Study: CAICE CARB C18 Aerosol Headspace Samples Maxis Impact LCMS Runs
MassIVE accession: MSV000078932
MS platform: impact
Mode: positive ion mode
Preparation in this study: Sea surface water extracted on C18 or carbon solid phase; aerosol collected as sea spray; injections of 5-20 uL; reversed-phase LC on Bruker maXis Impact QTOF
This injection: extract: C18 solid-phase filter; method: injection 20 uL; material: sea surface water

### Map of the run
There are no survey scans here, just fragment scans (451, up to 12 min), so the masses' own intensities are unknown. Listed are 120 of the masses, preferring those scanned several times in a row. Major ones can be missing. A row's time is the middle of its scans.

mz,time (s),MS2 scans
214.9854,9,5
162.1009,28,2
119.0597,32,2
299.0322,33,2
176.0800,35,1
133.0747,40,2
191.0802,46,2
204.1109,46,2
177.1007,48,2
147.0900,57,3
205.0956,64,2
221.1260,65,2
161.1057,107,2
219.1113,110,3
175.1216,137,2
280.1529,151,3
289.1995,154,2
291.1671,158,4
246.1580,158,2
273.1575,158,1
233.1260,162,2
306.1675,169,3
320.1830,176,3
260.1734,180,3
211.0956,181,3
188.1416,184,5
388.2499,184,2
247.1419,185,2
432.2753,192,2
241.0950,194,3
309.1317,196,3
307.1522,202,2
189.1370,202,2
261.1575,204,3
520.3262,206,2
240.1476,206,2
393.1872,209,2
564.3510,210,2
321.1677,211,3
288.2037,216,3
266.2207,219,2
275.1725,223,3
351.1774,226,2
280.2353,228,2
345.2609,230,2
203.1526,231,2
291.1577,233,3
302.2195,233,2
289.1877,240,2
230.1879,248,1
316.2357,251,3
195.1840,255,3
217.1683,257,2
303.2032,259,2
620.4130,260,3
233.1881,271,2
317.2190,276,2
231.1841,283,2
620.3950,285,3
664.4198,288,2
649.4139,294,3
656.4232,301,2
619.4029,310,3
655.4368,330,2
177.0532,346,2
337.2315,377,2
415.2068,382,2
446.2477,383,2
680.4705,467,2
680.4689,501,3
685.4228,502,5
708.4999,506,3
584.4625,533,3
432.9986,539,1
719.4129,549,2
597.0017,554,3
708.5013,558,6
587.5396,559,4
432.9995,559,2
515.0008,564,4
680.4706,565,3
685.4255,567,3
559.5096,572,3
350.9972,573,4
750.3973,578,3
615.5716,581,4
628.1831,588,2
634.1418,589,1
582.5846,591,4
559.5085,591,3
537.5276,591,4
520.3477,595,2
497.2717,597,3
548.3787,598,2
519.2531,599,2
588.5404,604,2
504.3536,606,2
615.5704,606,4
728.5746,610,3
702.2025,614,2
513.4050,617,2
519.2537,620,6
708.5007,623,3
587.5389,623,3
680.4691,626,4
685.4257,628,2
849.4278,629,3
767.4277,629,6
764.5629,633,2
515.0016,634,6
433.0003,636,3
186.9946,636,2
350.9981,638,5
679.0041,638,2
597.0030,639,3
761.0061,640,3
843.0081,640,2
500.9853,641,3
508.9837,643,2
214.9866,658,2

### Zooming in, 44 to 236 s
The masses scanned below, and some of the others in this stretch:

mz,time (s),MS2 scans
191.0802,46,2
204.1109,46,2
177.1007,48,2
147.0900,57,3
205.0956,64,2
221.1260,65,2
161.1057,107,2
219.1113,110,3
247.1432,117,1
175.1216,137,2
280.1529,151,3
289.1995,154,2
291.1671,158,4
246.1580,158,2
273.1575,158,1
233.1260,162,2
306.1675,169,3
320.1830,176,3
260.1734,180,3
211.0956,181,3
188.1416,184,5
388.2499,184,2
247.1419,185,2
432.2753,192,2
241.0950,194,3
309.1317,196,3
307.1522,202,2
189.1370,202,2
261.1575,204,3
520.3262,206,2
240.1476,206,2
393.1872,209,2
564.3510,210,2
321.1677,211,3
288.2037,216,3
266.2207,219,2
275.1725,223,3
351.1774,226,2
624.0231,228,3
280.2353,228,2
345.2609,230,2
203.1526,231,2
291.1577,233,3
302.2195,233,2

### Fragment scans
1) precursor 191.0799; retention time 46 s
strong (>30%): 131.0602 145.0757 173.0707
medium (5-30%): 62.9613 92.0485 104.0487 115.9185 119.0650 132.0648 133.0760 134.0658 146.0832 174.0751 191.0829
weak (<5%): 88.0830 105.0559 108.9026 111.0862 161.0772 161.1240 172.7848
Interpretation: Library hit: Procodazole; C10H10N2O2; [M+H]+; O=C(O)CCc1nc2ccccc2[nH]1. (Organoheterocyclic compounds > Benzimidazoles).
Peak assignments: 191.0829 = C10H11N2O2+ precursor; 173.0707 = C10H9N2O+ (H2O lost); 145.0757 = C9H9N2+ (CH2O2 lost); 131.0602 = C8H7N2+ (piece *Cc1nc2ccccc2[nH]1); 104.0487 = C7H6N+ (C3H5NO2 lost); 92.0485 = C6H6N+ (C4H5NO2 lost)

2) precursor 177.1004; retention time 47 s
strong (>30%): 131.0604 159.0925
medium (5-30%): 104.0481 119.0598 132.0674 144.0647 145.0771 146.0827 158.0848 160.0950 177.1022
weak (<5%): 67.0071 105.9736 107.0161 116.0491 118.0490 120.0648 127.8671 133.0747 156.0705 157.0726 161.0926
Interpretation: C10H13N2O+; most likely C10H12N2O as [M+H]+. No structure assigned.
Peak assignments: 177.1022 = C10H13N2O+ precursor; 159.0925 = C10H11N2+ (H2O lost); 145.0771 = C9H9N2+ (CH4O lost); 133.0747 = C8H9N2+ (C2H4O lost); 131.0604 = C8H7N2+ (C2H6O lost); 119.0598 = C7H7N2+ (C3H6O lost); 104.0481 = C7H6N+ (C3H7NO lost)
Ranked candidates for C10H12N2O [M+H]+: 3-(1H-benzimidazol-2-yl)propan-1-ol, OCCCc1nc2ccccc2[nH]1: 45%; something else: 55%

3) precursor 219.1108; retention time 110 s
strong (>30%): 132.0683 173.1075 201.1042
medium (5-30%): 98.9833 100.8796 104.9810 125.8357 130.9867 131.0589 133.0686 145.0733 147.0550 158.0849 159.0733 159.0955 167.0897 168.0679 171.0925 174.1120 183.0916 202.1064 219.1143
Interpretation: C12H15N2O2+; most likely C12H14N2O2 as [M+H]+. No structure assigned. Class: Benzimidazoles.
Peak assignments: 219.1143 = C12H15N2O2+ precursor; 201.1042 = C12H13N2O+ (H2O lost); 183.0916 = C12H11N2+ (2 H2O lost); 173.1075 = C11H13N2+ (CH2O2 lost); 171.0925 = C11H11N2+ (CH4O2 lost); 147.0550 = C8H7N2O+ (C4H8O lost); 131.0589 = C8H7N2+ (C4H8O2 lost)
Ranked candidates for C12H14N2O2 [M+H]+: 5-(1H-benzimidazol-2-yl)pentanoic acid, O=C(O)CCCCc1nc2ccccc2[nH]1: 53%; 5-pyrazolo[1,5-a]pyridin-2-ylpentanoic acid, O=C(O)CCCCc1cc2ccccn2n1: 3%; something else: 44%

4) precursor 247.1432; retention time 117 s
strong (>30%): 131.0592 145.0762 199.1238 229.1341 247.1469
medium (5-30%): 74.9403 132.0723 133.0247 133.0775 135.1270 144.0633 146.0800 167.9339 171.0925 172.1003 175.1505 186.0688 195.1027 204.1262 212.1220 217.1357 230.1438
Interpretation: Best ion formula, uncertain: C14H19N2O2+.
Peak assignments: 247.1469 = C14H19N2O2+ precursor; 229.1341 = C14H17N2O+ (H2O lost); 217.1357 = C13H17N2O+ (CH2O lost); 199.1238 = C13H15N2+ (CH4O2 lost); 171.0925 = C11H11N2+ (C3H8O2 lost); 145.0762 = C9H9N2+; 133.0775 = C8H9N2+; 131.0592 = C8H7N2+

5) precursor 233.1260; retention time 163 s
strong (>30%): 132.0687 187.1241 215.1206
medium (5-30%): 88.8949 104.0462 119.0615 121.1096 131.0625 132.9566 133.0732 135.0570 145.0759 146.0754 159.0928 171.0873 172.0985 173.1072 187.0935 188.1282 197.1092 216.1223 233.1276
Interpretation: C13H17N2O2+; most likely C13H16N2O2 as [M+H]+. No structure assigned. Class: Benzimidazoles.
Peak assignments: 233.1276 = C13H17N2O2+ precursor; 197.1092 = C13H13N2+ (2 H2O lost); 187.1241 = C12H15N2+ (CH2O2 lost); 173.1072 = C11H13N2+ (C2H4O2 lost); 159.0928 = C10H11N2+ (C3H6O2 lost); 145.0759 = C9H9N2+ (C4H8O2 lost); 135.0570 = C7H7N2O+ (C6H10O lost); 119.0615 = C7H7N2+
Ranked candidates for C13H16N2O2 [M+H]+: Pirmagrel, O=C(O)CCCCCc1cccc2cncn12: 29%; 4-(1H-benzimidazol-2-yl)-3,3-dimethylbutanoic acid, CC(C)(CC(=O)O)Cc1nc2ccccc2[nH]1: 6%; 6-(1H-benzimidazol-2-yl)hexanoic acid, O=C(O)CCCCCc1nc2ccccc2[nH]1: 6%; something else: 59%

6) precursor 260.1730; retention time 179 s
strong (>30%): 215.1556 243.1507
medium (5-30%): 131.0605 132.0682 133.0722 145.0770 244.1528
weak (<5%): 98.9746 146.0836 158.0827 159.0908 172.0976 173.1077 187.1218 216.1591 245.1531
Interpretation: C15H22N3O+; most likely C15H21N3O as [M+H]+. No structure assigned.
Peak assignments: 243.1507 = C15H19N2O+ (NH3 lost); 215.1556 = C14H19N2+ (CH3NO lost); 159.0908 = C10H11N2+; 145.0770 = C9H9N2+; 131.0605 = C8H7N2+
Ranked candidates for C15H21N3O [M+H]+: NC(=O)CCCCCCCc1nc2ccccc2[nH]1 (in silico): 18%; something else: 82%

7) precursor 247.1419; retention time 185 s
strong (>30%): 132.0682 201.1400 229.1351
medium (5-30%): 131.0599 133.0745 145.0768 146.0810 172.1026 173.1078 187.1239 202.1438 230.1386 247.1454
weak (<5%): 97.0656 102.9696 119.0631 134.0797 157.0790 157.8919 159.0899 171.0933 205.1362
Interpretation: Composition C14H19N2O2+; not identified further.
Peak assignments: 247.1454 = C14H19N2O2+ precursor; 229.1351 = C14H17N2O+ (H2O lost); 201.1400 = C13H17N2+ (CH2O2 lost); 187.1239 = C12H15N2+ (C2H4O2 lost); 173.1078 = C11H13N2+ (C3H6O2 lost); 145.0768 = C9H9N2+; 131.0599 = C8H7N2+

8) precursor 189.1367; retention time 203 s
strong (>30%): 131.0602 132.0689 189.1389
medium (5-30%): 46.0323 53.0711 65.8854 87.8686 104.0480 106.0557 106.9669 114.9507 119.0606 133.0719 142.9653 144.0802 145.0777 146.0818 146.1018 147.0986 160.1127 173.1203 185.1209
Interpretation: C12H17N2+; most likely C12H16N2 as [M+H]+. No structure assigned.
Peak assignments: 189.1389 = C12H17N2+ precursor; 160.1127 = C11H14N+ (CH3N lost); 145.0777 = C9H9N2+ (C3H8 lost); 144.0802 = C10H10N+ (C2H7N lost); 131.0602 = C8H7N2+ (C4H10 lost); 119.0606 = C7H7N2+ (C5H10 lost); 104.0480 = C7H6N+ (C5H11N lost)
Ranked candidates for C12H16N2 [M+H]+: 2-pentyl-1H-benzimidazole, CCCCCc1nc2ccccc2[nH]1: 30%; 2-(3-methylbutyl)-1H-benzimidazole, CC(C)CCc1nc2ccccc2[nH]1: 6%; something else: 64%

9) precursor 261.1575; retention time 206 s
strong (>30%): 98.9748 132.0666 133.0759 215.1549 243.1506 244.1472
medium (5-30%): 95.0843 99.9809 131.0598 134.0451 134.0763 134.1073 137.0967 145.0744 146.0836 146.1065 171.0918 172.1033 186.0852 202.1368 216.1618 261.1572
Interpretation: C15H21N2O2+; most likely C15H20N2O2 as [M+H]+. No structure assigned.
Peak assignments: 261.1572 = C15H21N2O2+ precursor; 243.1506 = C15H19N2O+ (H2O lost); 215.1549 = C14H19N2+ (CH2O2 lost); 171.0918 = C11H11N2+ (C4H10O2 lost); 145.0744 = C9H9N2+; 137.0967 = C9H13O+; 133.0759 = C8H9N2+; 131.0598 = C8H7N2+; 95.0843 = C7H11+

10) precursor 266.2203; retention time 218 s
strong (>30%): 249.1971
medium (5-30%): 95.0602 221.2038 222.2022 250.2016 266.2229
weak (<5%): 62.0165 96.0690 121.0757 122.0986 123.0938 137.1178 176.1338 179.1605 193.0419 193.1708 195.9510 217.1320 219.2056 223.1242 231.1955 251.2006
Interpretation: Composition C15H28N3O+; not identified further.
Peak assignments: 266.2229 = C15H28N3O+ precursor; 249.1971 = C15H25N2O+ (NH3 lost); 221.2038 = C14H25N2+ (CH3NO lost); 95.0602 = C5H7N2+

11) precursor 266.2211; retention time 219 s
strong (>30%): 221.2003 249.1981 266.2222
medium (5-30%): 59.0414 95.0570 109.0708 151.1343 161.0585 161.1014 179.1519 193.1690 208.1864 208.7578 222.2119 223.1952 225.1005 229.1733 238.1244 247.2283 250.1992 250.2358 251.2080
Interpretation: Composition C15H28N3O+; not identified further. This scan alone may not settle the call.

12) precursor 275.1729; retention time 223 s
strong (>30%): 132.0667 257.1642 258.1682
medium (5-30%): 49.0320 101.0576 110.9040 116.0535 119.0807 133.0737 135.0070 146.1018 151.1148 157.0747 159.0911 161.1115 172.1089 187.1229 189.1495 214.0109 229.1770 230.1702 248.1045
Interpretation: Best ion formula, uncertain: C16H23N2O2+. This scan alone may not settle the call. Some main peaks are unassigned, so the spectrum may be mixed.

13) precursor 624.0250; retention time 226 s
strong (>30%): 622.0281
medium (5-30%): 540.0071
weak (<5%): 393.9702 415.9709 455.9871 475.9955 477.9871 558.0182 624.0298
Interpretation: Reads as inorganic or metal-containing ion. This scan alone may not settle the call.

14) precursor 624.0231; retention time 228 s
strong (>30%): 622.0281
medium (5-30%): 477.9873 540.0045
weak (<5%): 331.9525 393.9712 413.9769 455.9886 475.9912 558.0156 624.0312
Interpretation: Reads as inorganic or metal-containing ion. This scan alone may not settle the call.

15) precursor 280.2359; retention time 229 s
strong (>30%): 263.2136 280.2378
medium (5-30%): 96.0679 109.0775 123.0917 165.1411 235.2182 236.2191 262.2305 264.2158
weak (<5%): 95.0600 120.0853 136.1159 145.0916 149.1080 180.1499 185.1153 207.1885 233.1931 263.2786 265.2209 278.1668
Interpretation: Tentative formulas, best first: C16H30N3O+ 0.12.

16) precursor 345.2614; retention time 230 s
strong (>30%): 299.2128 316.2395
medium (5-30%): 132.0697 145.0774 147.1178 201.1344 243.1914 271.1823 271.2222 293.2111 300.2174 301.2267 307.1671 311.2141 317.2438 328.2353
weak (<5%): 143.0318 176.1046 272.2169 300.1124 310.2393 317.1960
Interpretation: Tentative formulas, best first: C20H33N4O+ 0.28.

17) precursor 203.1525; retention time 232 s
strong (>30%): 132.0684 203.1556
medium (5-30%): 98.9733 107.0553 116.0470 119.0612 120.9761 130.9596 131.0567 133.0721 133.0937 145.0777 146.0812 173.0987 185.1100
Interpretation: C13H19N2+; most likely C13H18N2 as [M+H]+. No structure assigned. This scan alone may not settle the call.
Peak assignments: 203.1556 = C13H19N2+ precursor; 145.0777 = C9H9N2+ (C4H10 lost); 119.0612 = C7H7N2+ (C6H12 lost)
Ranked candidates for C13H18N2 [M+H]+: 2-hexyl-1H-benzimidazole, CCCCCCc1nc2ccccc2[nH]1: 42%; something else: 58%

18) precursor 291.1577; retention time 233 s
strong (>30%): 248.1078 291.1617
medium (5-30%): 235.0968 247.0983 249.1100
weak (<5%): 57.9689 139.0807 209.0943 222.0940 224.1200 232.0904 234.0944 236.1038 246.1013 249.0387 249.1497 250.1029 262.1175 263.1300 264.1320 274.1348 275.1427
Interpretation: Reads as metal adduct ion.

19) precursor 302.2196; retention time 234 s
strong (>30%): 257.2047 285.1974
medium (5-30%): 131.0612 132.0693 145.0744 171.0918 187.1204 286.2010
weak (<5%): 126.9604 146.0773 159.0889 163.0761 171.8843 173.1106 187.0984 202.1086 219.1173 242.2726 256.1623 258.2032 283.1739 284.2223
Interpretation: C18H28N3O+; most likely C18H27N3O as [M+H]+. No structure assigned. This scan alone may not settle the call.
Peak assignments: 285.1974 = C18H25N2O+ (NH3 lost); 171.0918 = C11H11N2+; 145.0744 = C9H9N2+; 131.0612 = C8H7N2+
Ranked candidates for C18H27N3O [M+H]+: NC(=O)CCCCCCCCCCc1nc2ccccc2[nH]1 (in silico): 17%; something else: 83%

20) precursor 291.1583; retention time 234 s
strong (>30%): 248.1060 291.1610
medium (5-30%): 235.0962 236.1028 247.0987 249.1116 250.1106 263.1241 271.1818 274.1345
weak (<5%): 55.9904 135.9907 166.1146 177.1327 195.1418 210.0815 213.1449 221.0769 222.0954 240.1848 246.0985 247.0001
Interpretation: C18H19N4+; most likely C18H18N4 as [M+H]+. No structure assigned. This scan alone may not settle the call.
Peak assignments: 291.1610 = C18H19N4+ precursor; 274.1345 = C18H16N3+ (NH3 lost); 247.0987 = C15H11N4+ (C3H8 lost); 235.0962 = C14H11N4+ (C4H8 lost)
Ranked candidates for C18H18N4 [M+H]+: spiro[1,3-dihydroimidazo[4,5-b]phenazine-2,1'-cyclohexane], c1ccc2nc3cc4c(cc3nc2c1)NC1(CCCCC1)N4: 19%; something else: 81%

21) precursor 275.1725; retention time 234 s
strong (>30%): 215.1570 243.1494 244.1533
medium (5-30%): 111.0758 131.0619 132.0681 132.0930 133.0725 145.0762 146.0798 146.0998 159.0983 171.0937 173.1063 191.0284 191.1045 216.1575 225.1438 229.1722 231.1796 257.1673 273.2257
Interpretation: Best ion formula, uncertain: C16H23N2O2+. This scan alone may not settle the call.
Peak assignments: 257.1673 = C16H21N2O+ (H2O lost); 243.1494 = C15H19N2O+ (CH4O lost); 229.1722 = C15H21N2+ (CH2O2 lost); 191.1045 = C12H15O2+ (C4H8N2 lost); 173.1063 = C11H13N2+; 171.0937 = C11H11N2+; 145.0762 = C9H9N2+; 131.0619 = C8H7N2+

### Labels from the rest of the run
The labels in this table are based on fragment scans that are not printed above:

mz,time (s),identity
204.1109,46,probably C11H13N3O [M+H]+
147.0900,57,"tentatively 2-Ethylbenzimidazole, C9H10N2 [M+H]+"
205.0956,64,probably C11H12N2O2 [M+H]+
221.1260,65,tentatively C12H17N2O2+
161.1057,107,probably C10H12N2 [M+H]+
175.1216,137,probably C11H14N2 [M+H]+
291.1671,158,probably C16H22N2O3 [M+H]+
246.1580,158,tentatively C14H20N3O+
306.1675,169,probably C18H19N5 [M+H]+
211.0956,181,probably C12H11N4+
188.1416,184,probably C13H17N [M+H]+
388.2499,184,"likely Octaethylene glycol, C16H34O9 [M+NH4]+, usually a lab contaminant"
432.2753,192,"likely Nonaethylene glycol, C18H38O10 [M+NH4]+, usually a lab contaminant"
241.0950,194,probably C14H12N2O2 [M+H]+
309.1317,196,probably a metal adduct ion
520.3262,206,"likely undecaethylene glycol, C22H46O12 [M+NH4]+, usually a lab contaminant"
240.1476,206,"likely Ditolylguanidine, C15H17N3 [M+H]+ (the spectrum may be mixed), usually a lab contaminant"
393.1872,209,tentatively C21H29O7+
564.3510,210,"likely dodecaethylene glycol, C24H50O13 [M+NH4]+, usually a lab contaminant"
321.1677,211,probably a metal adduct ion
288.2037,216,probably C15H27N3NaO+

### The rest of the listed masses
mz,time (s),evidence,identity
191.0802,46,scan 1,"putatively Procodazole, C10H10N2O2 [M+H]+"
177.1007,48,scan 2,probably C10H12N2O [M+H]+
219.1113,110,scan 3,probably C12H14N2O2 [M+H]+
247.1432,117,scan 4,tentatively C14H19N2O2+
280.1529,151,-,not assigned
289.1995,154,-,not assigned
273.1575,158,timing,probably [M+H-H2O]+ of the molecule that gives 291.1671 (C16H22N2O3)
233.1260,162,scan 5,probably C13H16N2O2 [M+H]+
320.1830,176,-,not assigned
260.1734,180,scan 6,probably C15H21N3O [M+H]+
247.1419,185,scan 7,C14H19N2O2+
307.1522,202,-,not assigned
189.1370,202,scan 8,probably C12H16N2 [M+H]+
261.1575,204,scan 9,probably C15H20N2O2 [M+H]+
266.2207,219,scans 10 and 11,C15H28N3O+
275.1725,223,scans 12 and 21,tentatively C16H23N2O2+ (the spectrum may be mixed)
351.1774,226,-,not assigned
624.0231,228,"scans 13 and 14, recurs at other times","probably an inorganic or metal-containing ion (perhaps background, or a peak's tail)"
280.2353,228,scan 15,not assigned
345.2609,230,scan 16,not assigned
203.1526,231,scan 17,probably C13H18N2 [M+H]+
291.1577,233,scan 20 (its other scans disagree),probably C18H18N4 [M+H]+
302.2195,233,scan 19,probably C18H27N3O [M+H]+

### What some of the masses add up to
- At 158 s, 2 masses probably come from one molecule, C16H22N2O3: 291.1671 [M+H]+ and 273.1575 [M+H-H2O]+.